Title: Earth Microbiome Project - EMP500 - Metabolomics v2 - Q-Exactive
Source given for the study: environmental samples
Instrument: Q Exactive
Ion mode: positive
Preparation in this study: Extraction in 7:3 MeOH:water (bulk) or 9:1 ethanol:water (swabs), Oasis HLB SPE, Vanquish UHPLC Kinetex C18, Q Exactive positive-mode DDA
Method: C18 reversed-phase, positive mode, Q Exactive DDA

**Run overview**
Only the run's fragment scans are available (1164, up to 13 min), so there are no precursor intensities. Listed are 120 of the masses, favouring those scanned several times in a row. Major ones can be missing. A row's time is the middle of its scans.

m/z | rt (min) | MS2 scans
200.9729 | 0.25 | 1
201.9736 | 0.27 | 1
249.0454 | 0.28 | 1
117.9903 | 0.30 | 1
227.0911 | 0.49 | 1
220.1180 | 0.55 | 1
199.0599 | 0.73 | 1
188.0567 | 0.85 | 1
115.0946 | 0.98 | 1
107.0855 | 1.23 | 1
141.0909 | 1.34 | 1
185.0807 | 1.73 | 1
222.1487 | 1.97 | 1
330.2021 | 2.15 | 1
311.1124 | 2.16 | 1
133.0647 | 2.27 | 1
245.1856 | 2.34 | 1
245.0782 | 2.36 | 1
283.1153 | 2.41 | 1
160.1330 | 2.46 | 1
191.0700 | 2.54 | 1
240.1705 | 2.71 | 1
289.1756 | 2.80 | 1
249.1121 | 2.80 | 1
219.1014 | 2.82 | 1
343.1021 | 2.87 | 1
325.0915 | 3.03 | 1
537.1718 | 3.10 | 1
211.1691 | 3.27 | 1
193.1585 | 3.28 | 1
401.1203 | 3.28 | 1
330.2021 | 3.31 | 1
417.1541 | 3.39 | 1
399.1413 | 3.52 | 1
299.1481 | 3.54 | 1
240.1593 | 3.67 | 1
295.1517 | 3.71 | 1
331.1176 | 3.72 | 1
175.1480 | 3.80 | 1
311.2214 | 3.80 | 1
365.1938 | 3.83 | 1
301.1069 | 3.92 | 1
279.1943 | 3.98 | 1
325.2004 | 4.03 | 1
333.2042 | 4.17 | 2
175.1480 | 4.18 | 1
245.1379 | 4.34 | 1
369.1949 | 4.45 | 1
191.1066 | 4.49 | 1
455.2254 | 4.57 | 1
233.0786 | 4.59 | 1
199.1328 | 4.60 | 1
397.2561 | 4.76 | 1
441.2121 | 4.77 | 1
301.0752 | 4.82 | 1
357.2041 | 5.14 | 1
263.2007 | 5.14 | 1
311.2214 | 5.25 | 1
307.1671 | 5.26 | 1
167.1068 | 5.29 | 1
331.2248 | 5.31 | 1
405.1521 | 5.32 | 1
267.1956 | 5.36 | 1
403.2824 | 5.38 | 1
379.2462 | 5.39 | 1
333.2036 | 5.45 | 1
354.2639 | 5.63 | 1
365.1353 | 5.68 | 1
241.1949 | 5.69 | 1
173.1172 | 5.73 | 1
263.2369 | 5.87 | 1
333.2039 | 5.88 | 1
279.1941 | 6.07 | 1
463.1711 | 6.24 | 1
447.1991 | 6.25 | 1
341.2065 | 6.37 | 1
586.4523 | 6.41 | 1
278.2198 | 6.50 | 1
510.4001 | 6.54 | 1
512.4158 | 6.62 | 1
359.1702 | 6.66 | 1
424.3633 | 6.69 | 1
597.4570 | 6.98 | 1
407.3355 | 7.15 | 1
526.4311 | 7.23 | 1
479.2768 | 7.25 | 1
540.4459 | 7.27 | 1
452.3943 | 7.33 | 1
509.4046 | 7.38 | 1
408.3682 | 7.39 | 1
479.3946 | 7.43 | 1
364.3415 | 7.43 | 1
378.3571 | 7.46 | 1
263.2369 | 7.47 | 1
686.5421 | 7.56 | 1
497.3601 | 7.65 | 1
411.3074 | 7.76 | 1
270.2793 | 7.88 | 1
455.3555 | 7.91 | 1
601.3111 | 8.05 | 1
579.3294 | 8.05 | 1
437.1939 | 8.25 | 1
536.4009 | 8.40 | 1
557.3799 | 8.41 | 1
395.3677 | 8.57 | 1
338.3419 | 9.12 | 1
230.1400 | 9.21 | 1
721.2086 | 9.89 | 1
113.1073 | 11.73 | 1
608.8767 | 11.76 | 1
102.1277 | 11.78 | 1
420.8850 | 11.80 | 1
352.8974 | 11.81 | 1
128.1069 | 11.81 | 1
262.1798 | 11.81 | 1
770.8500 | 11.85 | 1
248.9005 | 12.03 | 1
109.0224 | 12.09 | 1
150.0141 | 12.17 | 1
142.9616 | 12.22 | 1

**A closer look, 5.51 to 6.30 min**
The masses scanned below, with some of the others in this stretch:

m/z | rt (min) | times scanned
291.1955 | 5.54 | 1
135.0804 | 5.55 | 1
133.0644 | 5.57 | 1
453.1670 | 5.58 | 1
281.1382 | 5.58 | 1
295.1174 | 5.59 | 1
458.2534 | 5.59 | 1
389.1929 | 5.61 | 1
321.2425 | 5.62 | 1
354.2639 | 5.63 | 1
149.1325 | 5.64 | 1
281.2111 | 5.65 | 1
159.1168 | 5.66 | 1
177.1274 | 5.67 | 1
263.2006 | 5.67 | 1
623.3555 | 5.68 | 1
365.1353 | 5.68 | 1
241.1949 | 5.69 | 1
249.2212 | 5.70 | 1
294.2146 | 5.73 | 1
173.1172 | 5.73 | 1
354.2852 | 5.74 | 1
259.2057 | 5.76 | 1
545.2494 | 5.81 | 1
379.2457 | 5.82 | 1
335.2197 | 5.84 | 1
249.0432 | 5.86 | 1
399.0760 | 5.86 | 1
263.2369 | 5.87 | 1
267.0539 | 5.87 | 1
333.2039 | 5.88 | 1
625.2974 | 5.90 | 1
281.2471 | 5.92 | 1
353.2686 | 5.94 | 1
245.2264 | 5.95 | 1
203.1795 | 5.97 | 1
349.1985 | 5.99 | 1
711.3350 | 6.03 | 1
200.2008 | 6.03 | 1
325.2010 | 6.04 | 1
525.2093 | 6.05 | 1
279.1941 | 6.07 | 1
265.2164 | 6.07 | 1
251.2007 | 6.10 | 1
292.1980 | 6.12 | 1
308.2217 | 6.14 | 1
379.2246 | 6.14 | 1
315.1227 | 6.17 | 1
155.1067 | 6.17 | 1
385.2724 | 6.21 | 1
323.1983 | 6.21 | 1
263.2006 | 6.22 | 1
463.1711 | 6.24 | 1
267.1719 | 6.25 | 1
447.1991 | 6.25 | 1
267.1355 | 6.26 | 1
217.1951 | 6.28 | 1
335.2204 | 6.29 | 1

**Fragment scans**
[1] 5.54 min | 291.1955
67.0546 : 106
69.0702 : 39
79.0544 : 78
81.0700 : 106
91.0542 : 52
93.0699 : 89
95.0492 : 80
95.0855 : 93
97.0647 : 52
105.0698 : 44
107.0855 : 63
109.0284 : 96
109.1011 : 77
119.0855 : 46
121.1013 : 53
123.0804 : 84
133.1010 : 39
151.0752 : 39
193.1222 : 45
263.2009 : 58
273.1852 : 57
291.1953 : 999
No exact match. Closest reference: FA 18:3;O2 ([M+H-H2O]+ 293.2111), shifted by -2.0157 (-H2). Ion formula C18H27O3+. Treat the relationship as a lead only.
Peak formulas, by exact mass: 67.0546 C5H7+ | 69.0702 C5H9+ | 79.0544 C6H7+ | 81.0700 C6H9+ | 91.0542 C7H7+ | 93.0699 C7H9+ (C11H18O3 lost) | 95.0492 C6H7O+ (C12H20O2 lost) | 95.0855 C7H11+ (C11H16O3 lost) | 97.0647 C6H9O+ (C12H18O2 lost) | 105.0698 C8H9+ (C10H18O3 lost) | 107.0855 C8H11+ (C10H16O3 lost) | 109.1011 C8H13+ (C10H14O3 lost) | 119.0855 C9H11+ (C9H16O3 lost) | 121.1013 C9H13+ (C9H14O3 lost) | 123.0804 C8H11O+ (C10H16O2 lost) | 133.1010 C10H13+ (C8H14O3 lost) | 273.1852 C18H25O2+ (H2O lost) | 291.1953 precursor

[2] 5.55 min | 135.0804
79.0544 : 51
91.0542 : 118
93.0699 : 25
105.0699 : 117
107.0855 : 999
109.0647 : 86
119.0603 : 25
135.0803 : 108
Ion formula C9H11O+; adduct and structure open. Class: Benzene and substituted derivatives.
Peak formulas, by exact mass: 79.0544 C6H7+ (C3H4O lost) | 91.0542 C7H7+ (C2H4O lost) | 105.0699 C8H9+ (CH2O lost) | 107.0855 C8H11+ (CO lost) | 109.0647 C7H9O+ (C2H2 lost) | 135.0803 precursor

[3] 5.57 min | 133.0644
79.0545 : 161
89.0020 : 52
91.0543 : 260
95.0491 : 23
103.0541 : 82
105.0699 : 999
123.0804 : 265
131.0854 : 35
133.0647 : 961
Ion formula C9H9O+; adduct and structure open. Class: Benzene and substituted derivatives.
Peak formulas, by exact mass: 79.0545 C6H7+ (C3H2O lost) | 91.0543 C7H7+ (C2H2O lost) | 103.0541 C8H7+ (CH2O lost) | 105.0699 C8H9+ (CO lost) | 133.0647 precursor

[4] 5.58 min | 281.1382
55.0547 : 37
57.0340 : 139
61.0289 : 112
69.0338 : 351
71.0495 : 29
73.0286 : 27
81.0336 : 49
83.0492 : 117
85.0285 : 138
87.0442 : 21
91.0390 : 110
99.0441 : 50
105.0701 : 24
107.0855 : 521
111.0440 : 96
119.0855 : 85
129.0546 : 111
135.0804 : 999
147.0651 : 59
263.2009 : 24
Ion formula C15H21O5+; adduct and structure open.
Peak formulas, by exact mass: 57.0340 C3H5O+ | 61.0289 C2H5O2+ | 69.0338 C4H5O+ | 81.0336 C5H5O+ | 83.0492 C5H7O+ (C10H14O4 lost) | 85.0285 C4H5O2+ (C11H16O3 lost) | 91.0390 C3H7O3+ (C12H14O2 lost) | 99.0441 C5H7O2+ (C10H14O3 lost) | 107.0855 C8H11+ (C7H10O5 lost) | 111.0440 C6H7O2+ (C9H14O3 lost) | 119.0855 C9H11+ (C6H10O5 lost) | 129.0546 C6H9O3+ (C9H12O2 lost) | 135.0804 C9H11O+ (C6H10O4 lost) | 147.0651 C6H11O4+ (C9H10O lost)
Chance of each structure for C15H22O6 [M+H-H2O]+: Cc1ccc(C2OC(CO)C(O)C(C(O)CO)O2)cc1C (0.27) | Cc1ccc(C2OCC(O)C(C(O)C(O)CO)O2)cc1C (0.09) | Cc1ccc(C2OCC(O)C(C(O)C(O)CO)O2)c(C)c1 (0.07) | not listed (0.57)

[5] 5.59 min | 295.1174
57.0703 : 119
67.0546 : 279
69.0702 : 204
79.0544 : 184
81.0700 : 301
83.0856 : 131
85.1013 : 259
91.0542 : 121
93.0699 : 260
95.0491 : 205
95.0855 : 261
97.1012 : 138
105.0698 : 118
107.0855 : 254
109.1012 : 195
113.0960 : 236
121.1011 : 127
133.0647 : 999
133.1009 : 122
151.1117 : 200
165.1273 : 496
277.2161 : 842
Ion formula C15H19O6+; adduct and structure open.
Peak formulas, by exact mass: 57.0703 C4H9+ | 67.0546 C5H7+ | 69.0702 C5H9+ | 79.0544 C6H7+ | 81.0700 C6H9+ | 83.0856 C6H11+ | 85.1013 C6H13+ | 91.0542 C7H7+ | 93.0699 C7H9+ | 95.0491 C6H7O+ | 95.0855 C7H11+ | 97.1012 C7H13+ (C8H6O6 lost) | 105.0698 C8H9+ (C7H10O6 lost) | 107.0855 C8H11+ (C7H8O6 lost) | 109.1012 C8H13+ (C7H6O6 lost) | 113.0960 C7H13O+ (C8H6O5 lost) | 121.1011 C9H13+ (C6H6O6 lost) | 133.0647 C9H9O+ (C6H10O5 lost) | 133.1009 C10H13+ (C5H6O6 lost) | 151.1117 C10H15O+ (C5H4O5 lost) | 165.1273 C11H17O+ (C4H2O5 lost)

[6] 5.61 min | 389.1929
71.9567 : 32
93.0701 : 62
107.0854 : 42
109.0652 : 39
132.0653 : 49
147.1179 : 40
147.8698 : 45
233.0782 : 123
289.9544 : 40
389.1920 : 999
Best ion formula, uncertain: C20H30NaO6+.
Peak formulas, by exact mass: 93.0701 C7H9+ | 107.0854 C8H11+ | 109.0652 C7H9O+ | 233.0782 C11H14NaO4+ (C9H16O2 lost) | 389.1920 precursor

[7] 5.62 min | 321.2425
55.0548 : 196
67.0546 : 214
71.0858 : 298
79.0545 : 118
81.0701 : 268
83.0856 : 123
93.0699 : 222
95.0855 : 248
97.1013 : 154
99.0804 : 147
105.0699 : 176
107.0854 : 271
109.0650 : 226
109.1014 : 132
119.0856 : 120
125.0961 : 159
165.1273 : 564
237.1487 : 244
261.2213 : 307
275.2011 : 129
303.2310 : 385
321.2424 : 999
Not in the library, but it fragments like FA 18:3;O offset by +26.0157 = +C2H2. Likely C20H32O3, observed as [M+H]+. The link is tentative.
Peak formulas, by exact mass: 55.0548 C4H7+ | 67.0546 C5H7+ | 71.0858 C5H11+ | 79.0545 C6H7+ | 81.0701 C6H9+ | 83.0856 C6H11+ | 93.0699 C7H9+ | 95.0855 C7H11+ | 97.1013 C7H13+ | 99.0804 C6H11O+ | 105.0699 C8H9+ | 107.0854 C8H11+ | 109.0650 C7H9O+ | 109.1014 C8H13+ | 119.0856 C9H11+ | 125.0961 C8H13O+ (C12H20O2 lost) | 165.1273 C11H17O+ (C9H16O2 lost) | 303.2310 C20H31O2+ (H2O lost) | 321.2424 precursor

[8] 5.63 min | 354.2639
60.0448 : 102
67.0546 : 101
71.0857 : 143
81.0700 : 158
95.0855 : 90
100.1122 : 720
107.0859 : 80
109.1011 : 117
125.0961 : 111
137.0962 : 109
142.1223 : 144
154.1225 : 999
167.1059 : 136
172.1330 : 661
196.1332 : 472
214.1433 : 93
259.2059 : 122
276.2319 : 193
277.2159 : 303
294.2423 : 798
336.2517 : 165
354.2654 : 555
Ion formula C20H36NO4+; adduct and structure open.
Peak formulas, by exact mass: 60.0448 C2H6NO+ | 67.0546 C5H7+ | 71.0857 C5H11+ | 81.0700 C6H9+ | 95.0855 C7H11+ | 100.1122 C6H14N+ | 107.0859 C8H11+ | 109.1011 C8H13+ | 125.0961 C8H13O+ | 137.0962 C9H13O+ | 142.1223 C8H16NO+ | 154.1225 C9H16NO+ | 167.1059 C10H15O2+ (C10H21NO2 lost) | 172.1330 C9H18NO2+ (C11H18O2 lost) | 196.1332 C11H18NO2+ (C9H18O2 lost) | 214.1433 C11H20NO3+ (C9H16O lost) | 259.2059 C18H27O+ | 276.2319 C18H30NO+ (C2H6O3 lost) | 277.2159 C18H29O2+ (C2H7NO2 lost) | 294.2423 C18H32NO2+ (C2H4O2 lost) | 354.2654 precursor

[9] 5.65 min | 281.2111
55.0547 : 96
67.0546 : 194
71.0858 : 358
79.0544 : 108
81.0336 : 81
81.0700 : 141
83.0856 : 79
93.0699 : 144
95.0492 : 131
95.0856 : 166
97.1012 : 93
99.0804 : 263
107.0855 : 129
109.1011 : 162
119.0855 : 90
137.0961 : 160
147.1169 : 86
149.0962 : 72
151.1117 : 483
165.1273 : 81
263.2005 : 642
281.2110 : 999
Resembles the [M+H-H2O]+ spectrum of FA 18:3;O2 (m/z 293.2111); the precursor differs by -C. Ion formula C17H29O3+. The formula is firmer than the structure.
Peak formulas, by exact mass: 55.0547 C4H7+ | 67.0546 C5H7+ | 71.0858 C5H11+ | 79.0544 C6H7+ | 81.0336 C5H5O+ | 81.0700 C6H9+ | 83.0856 C6H11+ (C11H18O3 lost) | 93.0699 C7H9+ (C10H20O3 lost) | 95.0492 C6H7O+ (C11H22O2 lost) | 95.0856 C7H11+ (C10H18O3 lost) | 97.1012 C7H13+ (C10H16O3 lost) | 99.0804 C6H11O+ (C11H18O2 lost) | 107.0855 C8H11+ (C9H18O3 lost) | 109.1011 C8H13+ (C9H16O3 lost) | 119.0855 C9H11+ (C8H18O3 lost) | 137.0961 C9H13O+ (C8H16O2 lost) | 147.1169 C11H15+ (C6H14O3 lost) | 149.0962 C10H13O+ (C7H16O2 lost) | 151.1117 C10H15O+ (C7H14O2 lost) | 165.1273 C11H17O+ (C6H12O2 lost) | 263.2005 C17H27O2+ (H2O lost) | 281.2110 precursor

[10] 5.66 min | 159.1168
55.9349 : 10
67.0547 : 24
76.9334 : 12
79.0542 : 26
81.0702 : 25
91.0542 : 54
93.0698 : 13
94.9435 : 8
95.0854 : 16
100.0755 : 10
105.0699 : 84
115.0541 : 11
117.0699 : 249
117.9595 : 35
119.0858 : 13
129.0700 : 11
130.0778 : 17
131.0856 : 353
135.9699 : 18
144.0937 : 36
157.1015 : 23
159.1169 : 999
Ion formula C12H15+; adduct and structure open.
Peak formulas, by exact mass: 67.0547 C5H7+ (C7H8 lost) | 79.0542 C6H7+ (C6H8 lost) | 81.0702 C6H9+ (C6H6 lost) | 91.0542 C7H7+ (C5H8 lost) | 95.0854 C7H11+ (C5H4 lost) | 105.0699 C8H9+ (C4H6 lost) | 117.0699 C9H9+ (C3H6 lost) | 131.0856 C10H11+ (C2H4 lost) | 144.0937 C11H12+• | 159.1169 precursor

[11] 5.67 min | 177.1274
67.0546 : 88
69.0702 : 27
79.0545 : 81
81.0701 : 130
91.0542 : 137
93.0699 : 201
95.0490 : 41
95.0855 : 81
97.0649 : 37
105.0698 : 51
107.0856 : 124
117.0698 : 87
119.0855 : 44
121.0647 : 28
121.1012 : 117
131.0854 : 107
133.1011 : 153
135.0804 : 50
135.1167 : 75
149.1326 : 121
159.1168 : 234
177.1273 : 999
Ion formula C12H17O+; adduct and structure open.
Peak formulas, by exact mass: 67.0546 C5H7+ (C7H10O lost) | 69.0702 C5H9+ (C7H8O lost) | 79.0545 C6H7+ (C6H10O lost) | 81.0701 C6H9+ (C6H8O lost) | 91.0542 C7H7+ (C5H10O lost) | 93.0699 C7H9+ (C5H8O lost) | 95.0490 C6H7O+ (C6H10 lost) | 95.0855 C7H11+ (C5H6O lost) | 97.0649 C6H9O+ (C6H8 lost) | 105.0698 C8H9+ (C4H8O lost) | 107.0856 C8H11+ (C4H6O lost) | 117.0698 C9H9+ (C3H8O lost) | 119.0855 C9H11+ (C3H6O lost) | 121.0647 C8H9O+ (C4H8 lost) | 121.1012 C9H13+ (C3H4O lost) | 131.0854 C10H11+ (C2H6O lost) | 133.1011 C10H13+ (C2H4O lost) | 135.0804 C9H11O+ (C3H6 lost) | 135.1167 C10H15+ (C2H2O lost) | 149.1326 C11H17+ (CO lost) | 159.1168 C12H15+ (H2O lost) | 177.1273 precursor

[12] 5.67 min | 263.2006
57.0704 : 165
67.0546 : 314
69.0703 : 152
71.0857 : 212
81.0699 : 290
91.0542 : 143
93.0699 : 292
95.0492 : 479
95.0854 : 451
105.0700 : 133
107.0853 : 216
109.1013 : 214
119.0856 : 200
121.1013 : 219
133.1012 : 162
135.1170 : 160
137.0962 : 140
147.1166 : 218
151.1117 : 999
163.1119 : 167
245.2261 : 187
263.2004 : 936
Ion formula C17H27O2+; adduct and structure open.
Peak formulas, by exact mass: 57.0704 C4H9+ | 67.0546 C5H7+ (C12H20O2 lost) | 69.0703 C5H9+ (C12H18O2 lost) | 71.0857 C5H11+ (C12H16O2 lost) | 81.0699 C6H9+ (C11H18O2 lost) | 91.0542 C7H7+ (C10H20O2 lost) | 93.0699 C7H9+ (C10H18O2 lost) | 95.0492 C6H7O+ (C11H20O lost) | 95.0854 C7H11+ (C10H16O2 lost) | 105.0700 C8H9+ (C9H18O2 lost) | 107.0853 C8H11+ (C9H16O2 lost) | 109.1013 C8H13+ (C9H14O2 lost) | 119.0856 C9H11+ (C8H16O2 lost) | 121.1013 C9H13+ (C8H14O2 lost) | 133.1012 C10H13+ (C7H14O2 lost) | 135.1170 C10H15+ (C7H12O2 lost) | 137.0962 C9H13O+ (C8H14O lost) | 147.1166 C11H15+ (C6H12O2 lost) | 151.1117 C10H15O+ (C7H12O lost) | 163.1119 C11H15O+ (C6H12O lost) | 263.2004 precursor

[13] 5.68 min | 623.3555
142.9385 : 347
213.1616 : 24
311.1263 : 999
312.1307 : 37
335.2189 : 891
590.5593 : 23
Best ion formula, uncertain: C35H52NaO8+. This ion alone may not settle the call.
Peak formulas, by exact mass: 311.1263 C17H20NaO4+ | 335.2189 C18H32NaO4+

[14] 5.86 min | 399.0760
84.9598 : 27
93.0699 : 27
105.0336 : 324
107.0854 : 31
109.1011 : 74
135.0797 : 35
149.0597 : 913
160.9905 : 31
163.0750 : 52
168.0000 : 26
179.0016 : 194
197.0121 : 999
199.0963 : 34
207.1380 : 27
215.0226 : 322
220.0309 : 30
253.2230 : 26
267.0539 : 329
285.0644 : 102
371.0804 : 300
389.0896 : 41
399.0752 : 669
Precursor loses CO to 371.0804. Fragments with one fitting formula: 109.1011 C8H13+. Candidate ion formulas, none certain: C18H15N4O5S+, score 0.41. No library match.

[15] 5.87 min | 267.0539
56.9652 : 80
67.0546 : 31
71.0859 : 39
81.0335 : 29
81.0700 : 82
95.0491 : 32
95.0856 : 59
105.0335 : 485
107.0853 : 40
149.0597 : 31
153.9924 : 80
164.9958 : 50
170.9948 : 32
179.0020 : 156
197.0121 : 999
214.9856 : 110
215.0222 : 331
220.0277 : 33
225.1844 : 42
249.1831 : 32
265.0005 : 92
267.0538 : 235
Fragments with one fitting formula: 95.0856 C7H11+, 81.0700 C6H9+. Formula: undetermined. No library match.

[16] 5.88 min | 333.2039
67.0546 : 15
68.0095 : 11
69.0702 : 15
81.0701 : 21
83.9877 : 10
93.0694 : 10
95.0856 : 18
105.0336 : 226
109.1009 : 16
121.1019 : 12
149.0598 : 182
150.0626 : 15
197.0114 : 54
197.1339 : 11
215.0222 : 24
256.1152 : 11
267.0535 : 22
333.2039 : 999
Ion formula C18H30NaO4+; adduct and structure open. Class: Fatty Acyls. This ion alone may not settle the call.
Peak formulas, by exact mass: 67.0546 C5H7+ | 69.0702 C5H9+ | 81.0701 C6H9+ | 93.0694 C7H9+ | 95.0856 C7H11+ | 105.0336 C7H5O+ | 109.1009 C8H13+ | 121.1019 C9H13+ | 149.0598 C9H9O2+ | 333.2039 precursor

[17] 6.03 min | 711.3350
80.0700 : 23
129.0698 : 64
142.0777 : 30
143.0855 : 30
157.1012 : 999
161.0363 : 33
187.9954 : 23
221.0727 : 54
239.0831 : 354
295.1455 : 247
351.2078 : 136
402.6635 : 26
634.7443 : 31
Candidate ion formulas, none certain: C37H52NaO12+, score 0.55; C32H56O15P+, score 0.26. If right, neutral C37H52O12, [M+Na]+. Under C37H52NaO12+: fragment formulas: 157.1012 C12H13+, 129.0698 C10H9+. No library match.

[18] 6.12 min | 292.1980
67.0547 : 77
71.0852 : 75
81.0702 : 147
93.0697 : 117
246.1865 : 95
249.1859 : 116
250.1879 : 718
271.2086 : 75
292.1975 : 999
Best ion formula, uncertain: C18H27O3+. The selected precursor is its M+1 isotope peak.

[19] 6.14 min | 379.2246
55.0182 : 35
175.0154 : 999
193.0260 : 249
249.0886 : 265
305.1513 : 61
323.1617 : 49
Candidate ion formulas, none certain: C18H36O6P+, score 0.60; C23H32NaO3+, score 0.09. If right, neutral C18H35O6P, [M+H]+. Under C18H36O6P+: assigned ions: 323.1617 C14H28O6P+, 305.1513 C14H26O5P+, 249.0886 C10H18O5P+, 193.0260 C6H10O5P+, 175.0154 C6H8O4P+. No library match.

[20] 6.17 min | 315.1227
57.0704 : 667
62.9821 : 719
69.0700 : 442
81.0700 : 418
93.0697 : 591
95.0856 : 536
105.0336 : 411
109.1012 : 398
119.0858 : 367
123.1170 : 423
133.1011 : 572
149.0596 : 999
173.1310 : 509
Best ion formula, uncertain: C18H19O5+.
Peak formulas, by exact mass: 57.0704 C4H9+ | 69.0700 C5H9+ | 81.0700 C6H9+ | 93.0697 C7H9+ | 95.0856 C7H11+ | 105.0336 C7H5O+ | 109.1012 C8H13+ | 119.0858 C9H11+ (C9H8O5 lost) | 133.1011 C10H13+ (C8H6O5 lost) | 149.0596 C9H9O2+ (C9H10O3 lost)
Chance of each structure for C18H18O5 [M+H]+: Diethylene glycol dibenzoate, O=C(OCCOCCOC(=O)c1ccccc1)c1ccccc1 (0.44) | not listed (0.56)

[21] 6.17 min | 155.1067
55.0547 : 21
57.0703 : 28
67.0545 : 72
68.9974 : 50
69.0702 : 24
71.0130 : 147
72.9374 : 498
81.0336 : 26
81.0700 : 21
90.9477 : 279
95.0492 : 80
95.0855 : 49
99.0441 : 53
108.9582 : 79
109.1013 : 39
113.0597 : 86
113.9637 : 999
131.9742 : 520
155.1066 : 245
C9H15O2+; most likely C9H14O2 as [M+H]+. No structure assigned. Much of the strong signal is not assigned to this ion.

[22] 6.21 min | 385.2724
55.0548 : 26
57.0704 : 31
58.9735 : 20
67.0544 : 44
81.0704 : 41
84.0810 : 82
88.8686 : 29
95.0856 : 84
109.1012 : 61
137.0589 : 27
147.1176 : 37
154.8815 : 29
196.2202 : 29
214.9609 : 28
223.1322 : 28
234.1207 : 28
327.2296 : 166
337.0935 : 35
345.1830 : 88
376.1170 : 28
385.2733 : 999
Fragments with one fitting formula: 109.1012 C8H13+, 95.0856 C7H11+, 84.0810 C5H10N+, 81.0704 C6H9+, 67.0544 C5H7+, 57.0704 C4H9+, 55.0548 C4H7+. Possible markers: 84.0810 (lysine or pipecolate immonium). Formula: undetermined. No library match.

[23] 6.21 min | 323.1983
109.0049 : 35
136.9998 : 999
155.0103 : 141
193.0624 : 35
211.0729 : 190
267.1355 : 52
[M+H]+ of C15H31O5P, probably butyl 3-dibutoxyphosphorylpropanoate, CCCCOC(=O)CCP(=O)(OCCCC)OCCCC. Class: Organic phosphonic acids and derivatives.
Peak formulas, by exact mass: 136.9998 C3H6O4P+ (C12H26O lost) | 155.0103 C3H8O5P+ (C12H24 lost) | 211.0729 C7H16O5P+ (C8H16 lost) | 267.1355 C11H24O5P+ (C4H8 lost)
Chance of each structure for C15H31O5P [M+H]+: butyl 3-dibutoxyphosphorylpropanoate, CCCCOC(=O)CCP(=O)(OCCCC)OCCCC (0.73) | not listed (0.27)

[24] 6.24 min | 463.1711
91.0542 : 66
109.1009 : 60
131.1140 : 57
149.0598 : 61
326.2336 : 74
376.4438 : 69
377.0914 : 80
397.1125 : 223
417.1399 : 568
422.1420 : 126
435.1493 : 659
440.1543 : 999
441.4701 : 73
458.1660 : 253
Fragments with one fitting formula: 109.1009 C8H13+, 91.0542 C7H7+. Formula: undetermined. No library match.

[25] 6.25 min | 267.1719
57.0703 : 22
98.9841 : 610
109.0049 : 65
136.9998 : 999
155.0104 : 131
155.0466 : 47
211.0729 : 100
Ion formula C12H28O4P+; adduct and structure open.

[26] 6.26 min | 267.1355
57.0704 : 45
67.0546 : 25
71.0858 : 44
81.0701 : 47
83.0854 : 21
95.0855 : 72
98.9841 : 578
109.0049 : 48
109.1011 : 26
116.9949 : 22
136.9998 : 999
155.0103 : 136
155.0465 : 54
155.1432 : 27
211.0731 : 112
C11H24O5P+; most likely C11H23O5P as [M+H]+. No structure assigned. Class: Organic phosphonic acids and derivatives.
Peak formulas, by exact mass: 57.0704 C4H9+ | 71.0858 C5H11+ (C6H13O5P lost) | 81.0701 C6H9+ | 95.0855 C7H11+ | 98.9841 H4O4P+ (C11H20O lost) | 109.0049 C2H6O3P+ (C9H18O2 lost) | 136.9998 C3H6O4P+ (C8H18O lost) | 155.0103 C3H8O5P+ (C8H16 lost) | 155.0465 C4H12O4P+ (C7H12O lost) | 211.0731 C7H16O5P+ (C4H8 lost)

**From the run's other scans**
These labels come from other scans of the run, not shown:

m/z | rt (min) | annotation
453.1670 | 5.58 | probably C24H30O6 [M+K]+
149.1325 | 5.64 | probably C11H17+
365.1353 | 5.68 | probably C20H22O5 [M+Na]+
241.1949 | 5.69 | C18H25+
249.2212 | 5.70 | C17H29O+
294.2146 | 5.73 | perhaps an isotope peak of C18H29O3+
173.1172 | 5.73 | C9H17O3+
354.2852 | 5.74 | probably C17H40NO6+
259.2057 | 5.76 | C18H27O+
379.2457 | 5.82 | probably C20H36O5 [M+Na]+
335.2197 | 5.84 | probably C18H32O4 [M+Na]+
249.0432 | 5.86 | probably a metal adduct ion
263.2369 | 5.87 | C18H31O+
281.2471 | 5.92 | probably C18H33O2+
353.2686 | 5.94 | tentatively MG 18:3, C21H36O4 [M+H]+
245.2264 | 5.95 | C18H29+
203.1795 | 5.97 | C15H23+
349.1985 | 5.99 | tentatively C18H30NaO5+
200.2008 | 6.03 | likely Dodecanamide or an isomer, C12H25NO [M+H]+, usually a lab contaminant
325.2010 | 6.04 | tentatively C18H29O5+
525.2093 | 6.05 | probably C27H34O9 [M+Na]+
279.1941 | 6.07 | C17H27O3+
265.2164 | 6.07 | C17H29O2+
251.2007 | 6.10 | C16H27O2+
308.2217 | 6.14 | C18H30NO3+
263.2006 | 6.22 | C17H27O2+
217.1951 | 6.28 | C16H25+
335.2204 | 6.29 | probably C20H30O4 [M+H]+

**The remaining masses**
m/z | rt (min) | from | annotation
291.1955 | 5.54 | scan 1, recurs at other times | C18H27O3+ (perhaps background, or a peak's tail)
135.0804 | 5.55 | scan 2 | C9H11O+
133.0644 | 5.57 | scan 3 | C9H9O+
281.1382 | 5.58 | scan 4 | C15H21O5+
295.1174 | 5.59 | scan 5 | C15H19O6+
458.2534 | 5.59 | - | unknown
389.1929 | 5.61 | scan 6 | tentatively C20H30NaO6+
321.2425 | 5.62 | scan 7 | probably C20H32O3 [M+H]+
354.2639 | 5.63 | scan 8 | C20H36NO4+
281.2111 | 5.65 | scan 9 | C17H29O3+
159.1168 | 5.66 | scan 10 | C12H15+
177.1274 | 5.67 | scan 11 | C12H17O+
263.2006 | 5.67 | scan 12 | C17H27O2+
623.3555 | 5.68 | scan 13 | tentatively C35H52NaO8+
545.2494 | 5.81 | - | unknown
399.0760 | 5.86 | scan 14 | unknown
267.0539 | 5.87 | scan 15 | unknown
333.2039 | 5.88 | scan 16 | probably C18H30NaO4+
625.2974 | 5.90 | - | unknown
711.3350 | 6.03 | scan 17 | unknown
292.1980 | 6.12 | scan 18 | perhaps an isotope peak of C18H27O3+
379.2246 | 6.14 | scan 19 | unknown
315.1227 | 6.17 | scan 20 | tentatively C18H19O5+
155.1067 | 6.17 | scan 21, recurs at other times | probably C9H14O2 [M+H]+ (the spectrum may be mixed) (perhaps background, or a peak's tail)
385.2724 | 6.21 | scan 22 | unknown
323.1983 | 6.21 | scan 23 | likely butyl 3-dibutoxyphosphorylpropanoate, C15H31O5P [M+H]+, usually a lab contaminant
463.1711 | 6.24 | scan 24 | unknown
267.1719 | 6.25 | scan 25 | probably C12H28O4P+
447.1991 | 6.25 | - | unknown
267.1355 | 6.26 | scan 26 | probably C11H23O5P [M+H]+